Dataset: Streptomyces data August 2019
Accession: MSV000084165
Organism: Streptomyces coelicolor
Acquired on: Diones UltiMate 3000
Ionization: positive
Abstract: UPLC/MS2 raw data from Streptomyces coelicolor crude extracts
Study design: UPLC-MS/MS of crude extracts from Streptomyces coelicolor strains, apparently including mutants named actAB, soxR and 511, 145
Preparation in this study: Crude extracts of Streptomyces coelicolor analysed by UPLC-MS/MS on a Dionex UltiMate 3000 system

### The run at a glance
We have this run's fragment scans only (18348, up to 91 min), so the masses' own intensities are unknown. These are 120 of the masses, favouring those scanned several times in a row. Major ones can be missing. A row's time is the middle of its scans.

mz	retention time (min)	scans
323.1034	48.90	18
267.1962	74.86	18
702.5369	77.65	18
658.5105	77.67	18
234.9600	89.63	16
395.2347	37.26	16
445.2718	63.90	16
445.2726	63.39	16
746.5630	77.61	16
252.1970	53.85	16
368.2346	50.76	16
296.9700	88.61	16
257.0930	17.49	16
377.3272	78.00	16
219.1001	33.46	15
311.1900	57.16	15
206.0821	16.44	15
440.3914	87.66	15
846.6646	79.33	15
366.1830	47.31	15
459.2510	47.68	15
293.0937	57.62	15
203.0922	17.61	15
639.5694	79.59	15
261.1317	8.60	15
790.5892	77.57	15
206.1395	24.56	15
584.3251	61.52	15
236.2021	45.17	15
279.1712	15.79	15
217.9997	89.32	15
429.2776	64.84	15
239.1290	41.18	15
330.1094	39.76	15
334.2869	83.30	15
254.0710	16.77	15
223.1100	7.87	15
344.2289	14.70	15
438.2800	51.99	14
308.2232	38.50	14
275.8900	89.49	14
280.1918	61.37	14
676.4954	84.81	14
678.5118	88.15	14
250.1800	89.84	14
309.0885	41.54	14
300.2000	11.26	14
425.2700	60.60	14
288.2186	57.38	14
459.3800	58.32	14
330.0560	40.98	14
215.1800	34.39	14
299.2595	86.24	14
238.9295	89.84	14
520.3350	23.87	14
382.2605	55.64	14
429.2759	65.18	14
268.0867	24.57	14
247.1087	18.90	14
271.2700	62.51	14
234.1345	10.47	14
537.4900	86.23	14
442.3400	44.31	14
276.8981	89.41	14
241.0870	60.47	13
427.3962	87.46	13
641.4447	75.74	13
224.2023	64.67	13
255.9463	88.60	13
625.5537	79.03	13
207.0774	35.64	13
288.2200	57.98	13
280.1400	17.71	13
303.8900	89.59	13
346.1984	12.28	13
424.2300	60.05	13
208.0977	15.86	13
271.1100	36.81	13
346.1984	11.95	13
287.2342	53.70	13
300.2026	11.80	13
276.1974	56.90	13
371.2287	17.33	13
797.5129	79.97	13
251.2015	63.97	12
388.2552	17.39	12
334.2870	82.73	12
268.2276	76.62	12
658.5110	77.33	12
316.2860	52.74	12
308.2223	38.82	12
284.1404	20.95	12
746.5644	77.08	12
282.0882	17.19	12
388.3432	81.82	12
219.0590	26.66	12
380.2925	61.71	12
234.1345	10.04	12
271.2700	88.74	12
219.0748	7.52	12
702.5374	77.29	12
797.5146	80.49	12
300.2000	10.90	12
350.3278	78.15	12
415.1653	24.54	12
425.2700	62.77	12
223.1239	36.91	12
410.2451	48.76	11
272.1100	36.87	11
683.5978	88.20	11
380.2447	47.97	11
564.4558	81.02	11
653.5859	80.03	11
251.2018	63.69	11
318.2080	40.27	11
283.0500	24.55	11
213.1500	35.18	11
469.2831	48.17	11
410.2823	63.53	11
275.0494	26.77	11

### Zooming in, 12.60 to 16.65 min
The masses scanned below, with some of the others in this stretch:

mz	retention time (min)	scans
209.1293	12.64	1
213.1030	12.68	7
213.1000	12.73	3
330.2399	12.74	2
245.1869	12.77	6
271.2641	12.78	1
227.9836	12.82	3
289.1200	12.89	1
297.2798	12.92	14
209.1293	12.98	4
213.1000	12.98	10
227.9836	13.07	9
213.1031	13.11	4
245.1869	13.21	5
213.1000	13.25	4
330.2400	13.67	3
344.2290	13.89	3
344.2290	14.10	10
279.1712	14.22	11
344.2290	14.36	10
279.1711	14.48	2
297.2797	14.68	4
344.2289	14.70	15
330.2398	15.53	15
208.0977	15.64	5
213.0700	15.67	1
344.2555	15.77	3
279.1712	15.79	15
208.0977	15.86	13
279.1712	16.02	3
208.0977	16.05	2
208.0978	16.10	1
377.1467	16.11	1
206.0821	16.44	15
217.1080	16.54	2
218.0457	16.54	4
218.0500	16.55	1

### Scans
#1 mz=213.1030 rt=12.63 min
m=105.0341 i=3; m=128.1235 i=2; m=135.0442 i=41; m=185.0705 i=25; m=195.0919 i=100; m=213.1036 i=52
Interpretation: Likely formula C13H12N2O ([M+H]+, ion C13H13N2O+). Estimated probability 0.98.
Candidates for C13H12N2O [M+H]+, with the chance of each: Cordysinin C, CC(O)c1nccc2c1[nH]c1ccccc12: 12%; 1-(1H-perimidin-2-yl)ethanol, CC(O)C1=Nc2cccc3cccc(c23)N1: 3%; (4-methyl-9H-pyrido[3,4-b]indol-3-yl)methanol, Cc1c(CO)ncc2[nH]c3ccccc3c12: 3%; something else: 82%
Assigned peaks: 213.1036 = C13H13N2O+ precursor; 195.0919 = C13H11N2+ (H2O lost)

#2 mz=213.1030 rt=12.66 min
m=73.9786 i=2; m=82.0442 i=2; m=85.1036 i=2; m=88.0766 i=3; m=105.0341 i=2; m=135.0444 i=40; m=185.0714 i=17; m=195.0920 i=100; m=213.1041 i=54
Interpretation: Likely formula C13H12N2O ([M+H]+, ion C13H13N2O+). Estimated probability 0.98.
Candidates for C13H12N2O [M+H]+, with the chance of each: Cordysinin C, CC(O)c1nccc2c1[nH]c1ccccc12: 12%; 1-(1H-perimidin-2-yl)ethanol, CC(O)C1=Nc2cccc3cccc(c23)N1: 3%; (4-methyl-9H-pyrido[3,4-b]indol-3-yl)methanol, Cc1c(CO)ncc2[nH]c3ccccc3c12: 3%; something else: 82%
Assigned peaks: 213.1041 = C13H13N2O+ precursor; 195.0920 = C13H11N2+ (H2O lost); 185.0714 = C11H9N2O+ (C2H4 lost)

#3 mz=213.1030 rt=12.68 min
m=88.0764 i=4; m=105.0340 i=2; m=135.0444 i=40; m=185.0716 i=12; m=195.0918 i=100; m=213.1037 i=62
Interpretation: Best ion formula, uncertain: C13H13N2O+. A better scan would help confirm this.

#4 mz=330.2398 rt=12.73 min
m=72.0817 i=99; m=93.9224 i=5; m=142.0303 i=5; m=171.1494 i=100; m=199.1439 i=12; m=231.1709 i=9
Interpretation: Likely formula C16H31N3O4 ([M+H]+, ion C16H32N3O4+). Estimated probability 0.98.
Candidates for C16H31N3O4 [M+H]+, with the chance of each: Val-Val-Leu, CC(C)CC(NC(=O)C(NC(=O)C(N)C(C)C)C(C)C)C(=O)O: 29%; Val-Val-Ile, CCC(C)C(NC(=O)C(NC(=O)C(N)C(C)C)C(C)C)C(=O)O: 18%; something else: 53%
Assigned peaks: 231.1709 = C11H23N2O3+ (C5H9NO lost); 171.1494 = C9H19N2O+; 72.0817 = C4H10N+

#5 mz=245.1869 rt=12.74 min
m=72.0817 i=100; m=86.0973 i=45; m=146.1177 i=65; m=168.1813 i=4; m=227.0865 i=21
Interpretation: Tentatively Isoleucylisoleucine, CCC(C)C(N)C(=O)NC(C(=O)O)C(C)CC or a related isomer (C12H24N2O3, [M+H]+). Estimated probability 0.61. Class: Carboxylic acids and derivatives.
Assigned peaks: 146.1177 = C7H16NO2+ (C5H9NO lost); 86.0973 = C5H12N+; 72.0817 = C4H10N+

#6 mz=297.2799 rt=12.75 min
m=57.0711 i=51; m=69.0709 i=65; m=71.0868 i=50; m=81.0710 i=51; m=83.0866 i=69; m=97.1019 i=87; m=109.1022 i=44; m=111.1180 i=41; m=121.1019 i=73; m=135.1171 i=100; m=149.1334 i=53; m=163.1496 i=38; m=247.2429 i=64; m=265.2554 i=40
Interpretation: Tentatively the lipid FA 18:1 methyl ester (C19H36O2, [M+H]+). Estimated probability 0.64.
Assigned peaks: 247.2429 = C18H31+; 163.1496 = C12H19+; 149.1334 = C11H17+; 135.1171 = C10H15+; 121.1019 = C9H13+; 111.1180 = C8H15+; 109.1022 = C8H13+; 97.1019 = C7H13+; 83.0866 = C6H11+; 81.0710 = C6H9+; 71.0868 = C5H11+; 69.0709 = C5H9+; 57.0711 = C4H9+

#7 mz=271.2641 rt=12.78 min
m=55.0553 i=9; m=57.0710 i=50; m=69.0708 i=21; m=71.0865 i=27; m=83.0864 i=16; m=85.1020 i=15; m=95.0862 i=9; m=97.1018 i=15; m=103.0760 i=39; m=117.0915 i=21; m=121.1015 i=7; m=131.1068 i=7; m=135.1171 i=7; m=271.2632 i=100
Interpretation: Low-mass fragments fit 117.0915 C6H13O2+, 103.0760 C5H11O2+, 97.1018 C7H13+, 85.1020 C6H13+, 83.0864 C6H11+, 71.0865 C5H11+, 69.0708 C5H9+.

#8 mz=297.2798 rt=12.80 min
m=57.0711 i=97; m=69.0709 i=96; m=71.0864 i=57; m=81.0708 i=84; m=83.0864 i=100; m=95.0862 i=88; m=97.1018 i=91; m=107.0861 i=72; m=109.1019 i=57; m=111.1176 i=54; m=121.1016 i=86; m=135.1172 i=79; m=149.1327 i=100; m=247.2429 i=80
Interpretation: Tentatively the lipid FA 18:1 methyl ester (C19H36O2, [M+H]+). Estimated probability 0.64.
Assigned peaks: 247.2429 = C18H31+; 149.1327 = C11H17+; 135.1172 = C10H15+; 121.1016 = C9H13+; 111.1176 = C8H15+; 109.1019 = C8H13+; 107.0861 = C8H11+; 97.1018 = C7H13+; 95.0862 = C7H11+; 83.0864 = C6H11+; 81.0708 = C6H9+; 71.0864 = C5H11+; 69.0709 = C5H9+; 57.0711 = C4H9+

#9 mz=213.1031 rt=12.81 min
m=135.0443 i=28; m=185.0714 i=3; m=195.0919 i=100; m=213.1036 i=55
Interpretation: Likely formula C13H12N2O ([M+H]+, ion C13H13N2O+). Estimated probability 0.98.
Candidates for C13H12N2O [M+H]+, with the chance of each: Cordysinin C, CC(O)c1nccc2c1[nH]c1ccccc12: 12%; 1-(1H-perimidin-2-yl)ethanol, CC(O)C1=Nc2cccc3cccc(c23)N1: 3%; (4-methyl-9H-pyrido[3,4-b]indol-3-yl)methanol, Cc1c(CO)ncc2[nH]c3ccccc3c12: 3%; something else: 82%
Assigned peaks: 213.1036 = C13H13N2O+ precursor; 195.0919 = C13H11N2+ (H2O lost)

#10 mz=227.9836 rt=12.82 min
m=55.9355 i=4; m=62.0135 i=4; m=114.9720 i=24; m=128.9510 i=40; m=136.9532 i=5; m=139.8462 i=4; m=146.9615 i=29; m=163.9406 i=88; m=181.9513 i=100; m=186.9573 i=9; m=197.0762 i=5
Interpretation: Likely inorganic or metal-containing ion. Estimated probability 0.80.

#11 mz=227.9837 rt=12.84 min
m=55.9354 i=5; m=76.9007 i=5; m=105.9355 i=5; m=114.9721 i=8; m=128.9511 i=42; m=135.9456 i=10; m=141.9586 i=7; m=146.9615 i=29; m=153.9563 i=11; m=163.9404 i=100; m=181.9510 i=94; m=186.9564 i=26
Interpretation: Likely inorganic or metal-containing ion. Estimated probability 0.80.

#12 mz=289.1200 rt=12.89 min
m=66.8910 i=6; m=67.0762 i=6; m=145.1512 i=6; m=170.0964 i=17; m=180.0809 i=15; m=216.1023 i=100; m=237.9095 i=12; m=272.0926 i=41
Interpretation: Tentative formulas, best first: C15H17N2O4+, score 0.93. The first would be C15H16N2O4 as [M+H]+. If C15H17N2O4+: peaks explained: 272.0926 C15H14NO4+, 216.1023 C13H14NO2+, 180.0809 C13H10N+.

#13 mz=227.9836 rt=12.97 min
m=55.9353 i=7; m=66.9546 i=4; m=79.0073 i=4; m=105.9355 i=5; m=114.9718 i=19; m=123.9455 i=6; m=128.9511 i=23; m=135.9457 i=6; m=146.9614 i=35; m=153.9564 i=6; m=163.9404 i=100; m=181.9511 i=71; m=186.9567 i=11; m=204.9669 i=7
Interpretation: Likely inorganic or metal-containing ion. Estimated probability 0.80.

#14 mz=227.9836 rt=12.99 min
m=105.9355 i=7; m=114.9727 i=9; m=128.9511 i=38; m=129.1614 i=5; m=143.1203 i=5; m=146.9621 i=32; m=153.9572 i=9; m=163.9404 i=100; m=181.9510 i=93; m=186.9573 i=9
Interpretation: Likely inorganic or metal-containing ion. Estimated probability 0.80.

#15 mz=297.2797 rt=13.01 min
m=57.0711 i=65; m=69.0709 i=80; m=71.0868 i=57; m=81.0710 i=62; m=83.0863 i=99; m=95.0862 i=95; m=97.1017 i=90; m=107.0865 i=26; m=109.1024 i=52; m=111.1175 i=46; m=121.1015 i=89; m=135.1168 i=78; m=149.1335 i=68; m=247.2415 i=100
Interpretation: Composition C19H37O2+; not identified further. Estimated probability 1.00. Class: Fatty Acyls.
Assigned peaks: 149.1335 = C11H17+; 135.1168 = C10H15+; 121.1015 = C9H13+; 111.1175 = C8H15+; 109.1024 = C8H13+; 107.0865 = C8H11+; 97.1017 = C7H13+; 95.0862 = C7H11+; 83.0863 = C6H11+; 81.0710 = C6H9+; 71.0868 = C5H11+; 69.0709 = C5H9+; 57.0711 = C4H9+

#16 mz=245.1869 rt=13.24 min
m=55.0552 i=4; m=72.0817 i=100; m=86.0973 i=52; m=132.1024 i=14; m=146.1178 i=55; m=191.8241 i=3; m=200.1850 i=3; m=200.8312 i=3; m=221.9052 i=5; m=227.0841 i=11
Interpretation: Likely formula C12H24N2O3 ([M+H]+, ion C12H25N2O3+). Estimated probability 0.98. Class: Carboxylic acids and derivatives.
Assigned peaks: 146.1178 = C7H16NO2+ (C5H9NO lost); 132.1024 = C6H14NO2+; 86.0973 = C5H12N+; 72.0817 = C4H10N+

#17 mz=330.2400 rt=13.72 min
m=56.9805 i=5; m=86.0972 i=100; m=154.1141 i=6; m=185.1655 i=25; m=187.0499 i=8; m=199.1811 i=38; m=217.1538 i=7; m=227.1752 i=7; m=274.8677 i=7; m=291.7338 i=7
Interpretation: Likely formula C16H31N3O4 ([M+H]+, ion C16H32N3O4+). Estimated probability 0.95.
Assigned peaks: 199.1811 = C11H23N2O+; 185.1655 = C10H21N2O+; 86.0972 = C5H12N+

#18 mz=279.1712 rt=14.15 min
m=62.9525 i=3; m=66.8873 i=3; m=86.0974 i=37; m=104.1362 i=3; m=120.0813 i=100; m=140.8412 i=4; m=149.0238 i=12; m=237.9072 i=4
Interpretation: Likely formula C15H22N2O3 ([M+H]+, ion C15H23N2O3+). Estimated probability 0.94. Class: Carboxylic acids and derivatives.
Candidates for C15H22N2O3 [M+H]+, with the chance of each: H-Leu-Phe-OH, CC(C)CC(N)C(=O)NC(Cc1ccccc1)C(=O)O: 12%; H-Phe-Leu-OH, CC(C)CC(NC(=O)C(N)Cc1ccccc1)C(=O)O: 6%; H-Ile-Phe, CCC(C)C(N)C(=O)NC(Cc1ccccc1)C(=O)O: 5%; Phenylalanylisoleucine, CCC(C)C(NC(=O)C(N)Cc1ccccc1)C(=O)O: 3%; something else: 74%
Assigned peaks: 149.0238 = C8H5O3+; 120.0813 = C8H10N+; 86.0974 = C5H12N+

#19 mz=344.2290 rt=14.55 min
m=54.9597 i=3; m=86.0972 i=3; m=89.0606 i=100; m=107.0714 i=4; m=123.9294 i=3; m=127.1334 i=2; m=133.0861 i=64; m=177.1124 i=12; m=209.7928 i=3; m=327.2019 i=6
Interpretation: heptaethylene glycol, OCCOCCOCCOCCOCCOCCOCCO; C14H30O8, [M+NH4]+. No standard was run. Estimated probability 0.95. Class: Organooxygen compounds.
Candidates for C14H30O8 [M+NH4]+, with the chance of each: heptaethylene glycol, OCCOCCOCCOCCOCCOCCOCCO: 95%; something else: 5%
Assigned peaks: 177.1124 = C8H17O4+; 133.0861 = C6H13O3+; 89.0606 = C4H9O2+

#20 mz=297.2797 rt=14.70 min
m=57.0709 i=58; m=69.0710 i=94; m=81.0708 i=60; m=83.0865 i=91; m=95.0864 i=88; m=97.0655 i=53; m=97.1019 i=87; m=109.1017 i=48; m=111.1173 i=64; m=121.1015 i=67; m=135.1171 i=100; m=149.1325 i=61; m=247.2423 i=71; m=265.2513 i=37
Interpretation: Tentatively the lipid FA 18:1 methyl ester (C19H36O2, [M+H]+). Estimated probability 0.64.
Assigned peaks: 149.1325 = C11H17+; 135.1171 = C10H15+; 121.1015 = C9H13+; 111.1173 = C8H15+; 109.1017 = C8H13+; 97.1019 = C7H13+; 97.0655 = C6H9O+; 95.0864 = C7H11+; 83.0865 = C6H11+; 81.0708 = C6H9+; 69.0710 = C5H9+; 57.0709 = C4H9+

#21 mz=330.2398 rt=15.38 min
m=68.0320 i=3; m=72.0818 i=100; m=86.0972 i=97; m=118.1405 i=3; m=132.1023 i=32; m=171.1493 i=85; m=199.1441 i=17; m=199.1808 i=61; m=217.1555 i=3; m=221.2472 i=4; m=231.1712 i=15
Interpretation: Likely formula C16H31N3O4 ([M+H]+, ion C16H32N3O4+). Estimated probability 0.98.
Assigned peaks: 231.1712 = C11H23N2O3+ (C5H9NO lost); 199.1808 = C11H23N2O+; 171.1493 = C9H19N2O+; 132.1023 = C6H14NO2+; 86.0972 = C5H12N+; 72.0818 = C4H10N+

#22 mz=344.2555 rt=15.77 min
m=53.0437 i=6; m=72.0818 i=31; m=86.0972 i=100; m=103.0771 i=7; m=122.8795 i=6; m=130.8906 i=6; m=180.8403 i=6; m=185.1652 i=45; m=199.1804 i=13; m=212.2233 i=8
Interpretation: Likely formula C17H33N3O4 ([M+H]+, ion C17H34N3O4+). Estimated probability 0.95. Class: Polypeptides.
Candidates for C17H33N3O4 [M+H]+, with the chance of each: Val-Ile-Ile, CCC(C)C(NC(=O)C(NC(=O)C(N)C(C)C)C(C)CC)C(=O)O: 6%; Val-Ile-Leu, CCC(C)C(NC(=O)C(N)C(C)C)C(=O)NC(CC(C)C)C(=O)O: 4%; Val-Leu-Ile, CCC(C)C(NC(=O)C(CC(C)C)NC(=O)C(N)C(C)C)C(=O)O: 3%; something else: 87%
Assigned peaks: 185.1652 = C10H21N2O+; 86.0972 = C5H12N+; 72.0818 = C4H10N+

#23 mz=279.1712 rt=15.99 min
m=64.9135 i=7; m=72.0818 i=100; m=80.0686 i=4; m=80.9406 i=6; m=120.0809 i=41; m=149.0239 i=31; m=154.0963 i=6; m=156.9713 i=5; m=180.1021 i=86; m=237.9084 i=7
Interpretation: Best ion formula, uncertain: C15H23N2O3+. The call may need more than this one scan. Estimated probability 0.65.
Assigned peaks: 180.1021 = C10H14NO2+ (C5H9NO lost); 149.0239 = C8H5O3+; 120.0809 = C8H10N+; 72.0818 = C4H10N+

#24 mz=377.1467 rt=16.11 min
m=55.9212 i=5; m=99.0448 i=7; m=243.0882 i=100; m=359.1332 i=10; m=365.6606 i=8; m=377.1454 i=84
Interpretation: Low-mass fragments fit 99.0448 C5H7O2+. Tentative formulas, best first: C16H25O10+, score 0.50; C17H21N4O6+, score 0.29.

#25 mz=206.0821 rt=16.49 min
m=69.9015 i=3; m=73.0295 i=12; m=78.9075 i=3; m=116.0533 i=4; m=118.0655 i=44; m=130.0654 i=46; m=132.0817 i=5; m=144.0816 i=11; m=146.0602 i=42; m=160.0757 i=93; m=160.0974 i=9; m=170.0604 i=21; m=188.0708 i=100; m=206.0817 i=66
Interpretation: Likely Indolelactic acid, O=C(O)C(O)Cc1c[nH]c2ccccc12 (C11H11NO3, [M+H]+). Estimated probability 0.90. Class: Indoles and derivatives.
Candidates for C11H11NO3 [M+H]+, with the chance of each: Indolelactic acid, O=C(O)C(O)Cc1c[nH]c2ccccc12: 90%; something else: 10%
Assigned peaks: 206.0817 = C11H12NO3+ precursor; 188.0708 = C11H10NO2+ (H2O lost); 170.0604 = C11H8NO+ (2 H2O lost); 160.0757 = C10H10NO+ (CH2O2 lost); 146.0602 = C9H8NO+ (C2H4O2 lost); 144.0816 = C10H10N+ (CH2O3 lost); 132.0817 = C9H10N+ (C2H2O3 lost); 130.0654 = C9H8N+ indolylmethyl (quinolinium); 118.0655 = C8H8N+ (C3H4O3 lost); 73.0295 = C3H5O2+

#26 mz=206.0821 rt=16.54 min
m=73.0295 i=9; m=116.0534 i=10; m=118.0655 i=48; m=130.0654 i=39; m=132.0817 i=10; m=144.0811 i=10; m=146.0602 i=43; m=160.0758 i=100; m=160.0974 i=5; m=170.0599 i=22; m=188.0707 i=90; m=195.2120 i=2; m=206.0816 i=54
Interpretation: Best ion formula, uncertain: C11H12NO3+. The call may need more than this one scan. Estimated probability 0.61.
Candidates for C11H11NO3 [M+H]+, with the chance of each: Indolelactic acid, O=C(O)C(O)Cc1c[nH]c2ccccc12: 41%; something else: 59%
Assigned peaks: 206.0816 = C11H12NO3+ precursor; 160.0758 = C10H10NO+ (CH2O2 lost); 146.0602 = C9H8NO+ (C2H4O2 lost); 144.0811 = C10H10N+ (CH2O3 lost); 132.0817 = C9H10N+ (C2H2O3 lost); 130.0654 = C9H8N+ (C2H4O3 lost); 118.0655 = C8H8N+ (C3H4O3 lost); 73.0295 = C3H5O2+

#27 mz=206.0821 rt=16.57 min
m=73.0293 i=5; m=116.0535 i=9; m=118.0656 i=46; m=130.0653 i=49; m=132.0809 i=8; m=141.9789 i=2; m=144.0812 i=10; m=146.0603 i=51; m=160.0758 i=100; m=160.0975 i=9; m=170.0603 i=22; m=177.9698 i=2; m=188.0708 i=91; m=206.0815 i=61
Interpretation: Likely Indolelactic acid, O=C(O)C(O)Cc1c[nH]c2ccccc12 (C11H11NO3, [M+H]+). Estimated probability 0.90. Class: Indoles and derivatives.
Candidates for C11H11NO3 [M+H]+, with the chance of each: Indolelactic acid, O=C(O)C(O)Cc1c[nH]c2ccccc12: 90%; something else: 10%
Assigned peaks: 206.0815 = C11H12NO3+ precursor; 188.0708 = C11H10NO2+ (H2O lost); 170.0603 = C11H8NO+ (2 H2O lost); 160.0758 = C10H10NO+ (CH2O2 lost); 146.0603 = C9H8NO+ (C2H4O2 lost); 144.0812 = C10H10N+ (CH2O3 lost); 132.0809 = C9H10N+ (C2H2O3 lost); 130.0653 = C9H8N+ indolylmethyl (quinolinium); 118.0656 = C8H8N+ (C3H4O3 lost); 73.0293 = C3H5O2+

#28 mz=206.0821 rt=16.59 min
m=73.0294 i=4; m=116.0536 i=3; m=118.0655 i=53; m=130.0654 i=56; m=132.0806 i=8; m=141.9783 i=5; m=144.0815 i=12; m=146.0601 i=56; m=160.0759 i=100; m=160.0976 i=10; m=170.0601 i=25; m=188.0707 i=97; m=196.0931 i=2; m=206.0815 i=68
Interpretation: Best ion formula, uncertain: C11H12NO3+. The call may need more than this one scan. Estimated probability 0.62.
Candidates for C11H11NO3 [M+H]+, with the chance of each: Indolelactic acid, O=C(O)C(O)Cc1c[nH]c2ccccc12: 41%; something else: 59%
Assigned peaks: 206.0815 = C11H12NO3+ precursor; 170.0601 = C11H8NO+ (2 H2O lost); 160.0759 = C10H10NO+ (CH2O2 lost); 146.0601 = C9H8NO+ (C2H4O2 lost); 144.0815 = C10H10N+ (CH2O3 lost); 132.0806 = C9H10N+ (C2H2O3 lost); 130.0654 = C9H8N+ (C2H4O3 lost); 118.0655 = C8H8N+ (C3H4O3 lost)

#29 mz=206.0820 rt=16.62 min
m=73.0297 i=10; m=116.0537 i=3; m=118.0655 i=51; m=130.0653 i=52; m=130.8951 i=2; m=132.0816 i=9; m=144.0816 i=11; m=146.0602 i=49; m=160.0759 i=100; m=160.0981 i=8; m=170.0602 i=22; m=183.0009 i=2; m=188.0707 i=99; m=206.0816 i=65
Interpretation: Likely Indolelactic acid, O=C(O)C(O)Cc1c[nH]c2ccccc12 (C11H11NO3, [M+H]+). Estimated probability 0.90. Class: Indoles and derivatives.
Candidates for C11H11NO3 [M+H]+, with the chance of each: Indolelactic acid, O=C(O)C(O)Cc1c[nH]c2ccccc12: 90%; something else: 10%
Assigned peaks: 206.0816 = C11H12NO3+ precursor; 170.0602 = C11H8NO+ (2 H2O lost); 160.0759 = C10H10NO+ (CH2O2 lost); 146.0602 = C9H8NO+ (C2H4O2 lost); 144.0816 = C10H10N+ (CH2O3 lost); 132.0816 = C9H10N+ (C2H2O3 lost); 130.0653 = C9H8N+ indolylmethyl (quinolinium); 118.0655 = C8H8N+ (C3H4O3 lost); 73.0297 = C3H5O2+

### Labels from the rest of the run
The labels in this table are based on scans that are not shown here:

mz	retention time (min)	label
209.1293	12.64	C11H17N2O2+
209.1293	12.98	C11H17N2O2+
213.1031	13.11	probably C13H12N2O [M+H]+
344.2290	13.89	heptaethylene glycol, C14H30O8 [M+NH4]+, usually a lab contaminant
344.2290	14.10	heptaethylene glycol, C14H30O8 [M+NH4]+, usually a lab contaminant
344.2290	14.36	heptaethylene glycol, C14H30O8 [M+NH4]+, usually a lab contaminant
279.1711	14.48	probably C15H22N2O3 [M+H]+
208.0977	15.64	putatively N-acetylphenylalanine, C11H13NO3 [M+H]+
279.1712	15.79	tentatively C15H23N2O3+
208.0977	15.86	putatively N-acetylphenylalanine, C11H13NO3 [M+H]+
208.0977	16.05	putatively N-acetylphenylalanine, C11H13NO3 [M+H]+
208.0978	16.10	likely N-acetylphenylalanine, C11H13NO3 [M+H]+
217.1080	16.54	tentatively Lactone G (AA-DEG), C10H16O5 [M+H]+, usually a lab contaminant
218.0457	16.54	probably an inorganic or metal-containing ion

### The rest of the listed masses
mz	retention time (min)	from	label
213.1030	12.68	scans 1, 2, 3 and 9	probably C13H12N2O [M+H]+
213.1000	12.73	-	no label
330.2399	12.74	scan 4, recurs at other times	probably C16H31N3O4 [M+H]+ (perhaps background, or a peak's tail)
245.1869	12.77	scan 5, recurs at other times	tentatively Isoleucylisoleucine or an isomer, C12H24N2O3 [M+H]+ (perhaps background, or a peak's tail)
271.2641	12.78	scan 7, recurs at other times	no label (perhaps background, or a peak's tail)
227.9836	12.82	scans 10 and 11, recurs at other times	probably an inorganic or metal-containing ion (perhaps background, or a peak's tail)
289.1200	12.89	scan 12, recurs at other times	no label (perhaps background, or a peak's tail)
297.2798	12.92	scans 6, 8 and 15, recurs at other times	tentatively FA 18:1 methyl ester, C19H36O2 [M+H]+ (perhaps background, or a peak's tail)
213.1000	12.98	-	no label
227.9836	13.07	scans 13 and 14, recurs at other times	probably an inorganic or metal-containing ion (perhaps background, or a peak's tail)
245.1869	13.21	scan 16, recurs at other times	probably C12H24N2O3 [M+H]+ (perhaps background, or a peak's tail)
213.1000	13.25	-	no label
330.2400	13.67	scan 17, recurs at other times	probably C16H31N3O4 [M+H]+ (perhaps background, or a peak's tail)
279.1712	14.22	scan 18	probably C15H22N2O3 [M+H]+
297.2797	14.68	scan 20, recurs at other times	tentatively FA 18:1 methyl ester, C19H36O2 [M+H]+ (perhaps background, or a peak's tail)
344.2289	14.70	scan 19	heptaethylene glycol, C14H30O8 [M+NH4]+, usually a lab contaminant
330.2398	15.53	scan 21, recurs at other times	probably C16H31N3O4 [M+H]+ (perhaps background, or a peak's tail)
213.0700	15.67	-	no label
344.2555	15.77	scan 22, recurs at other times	probably C17H33N3O4 [M+H]+ (perhaps background, or a peak's tail)
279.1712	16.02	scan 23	tentatively C15H23N2O3+
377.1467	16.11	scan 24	no label
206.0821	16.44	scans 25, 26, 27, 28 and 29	likely Indolelactic acid, C11H11NO3 [M+H]+
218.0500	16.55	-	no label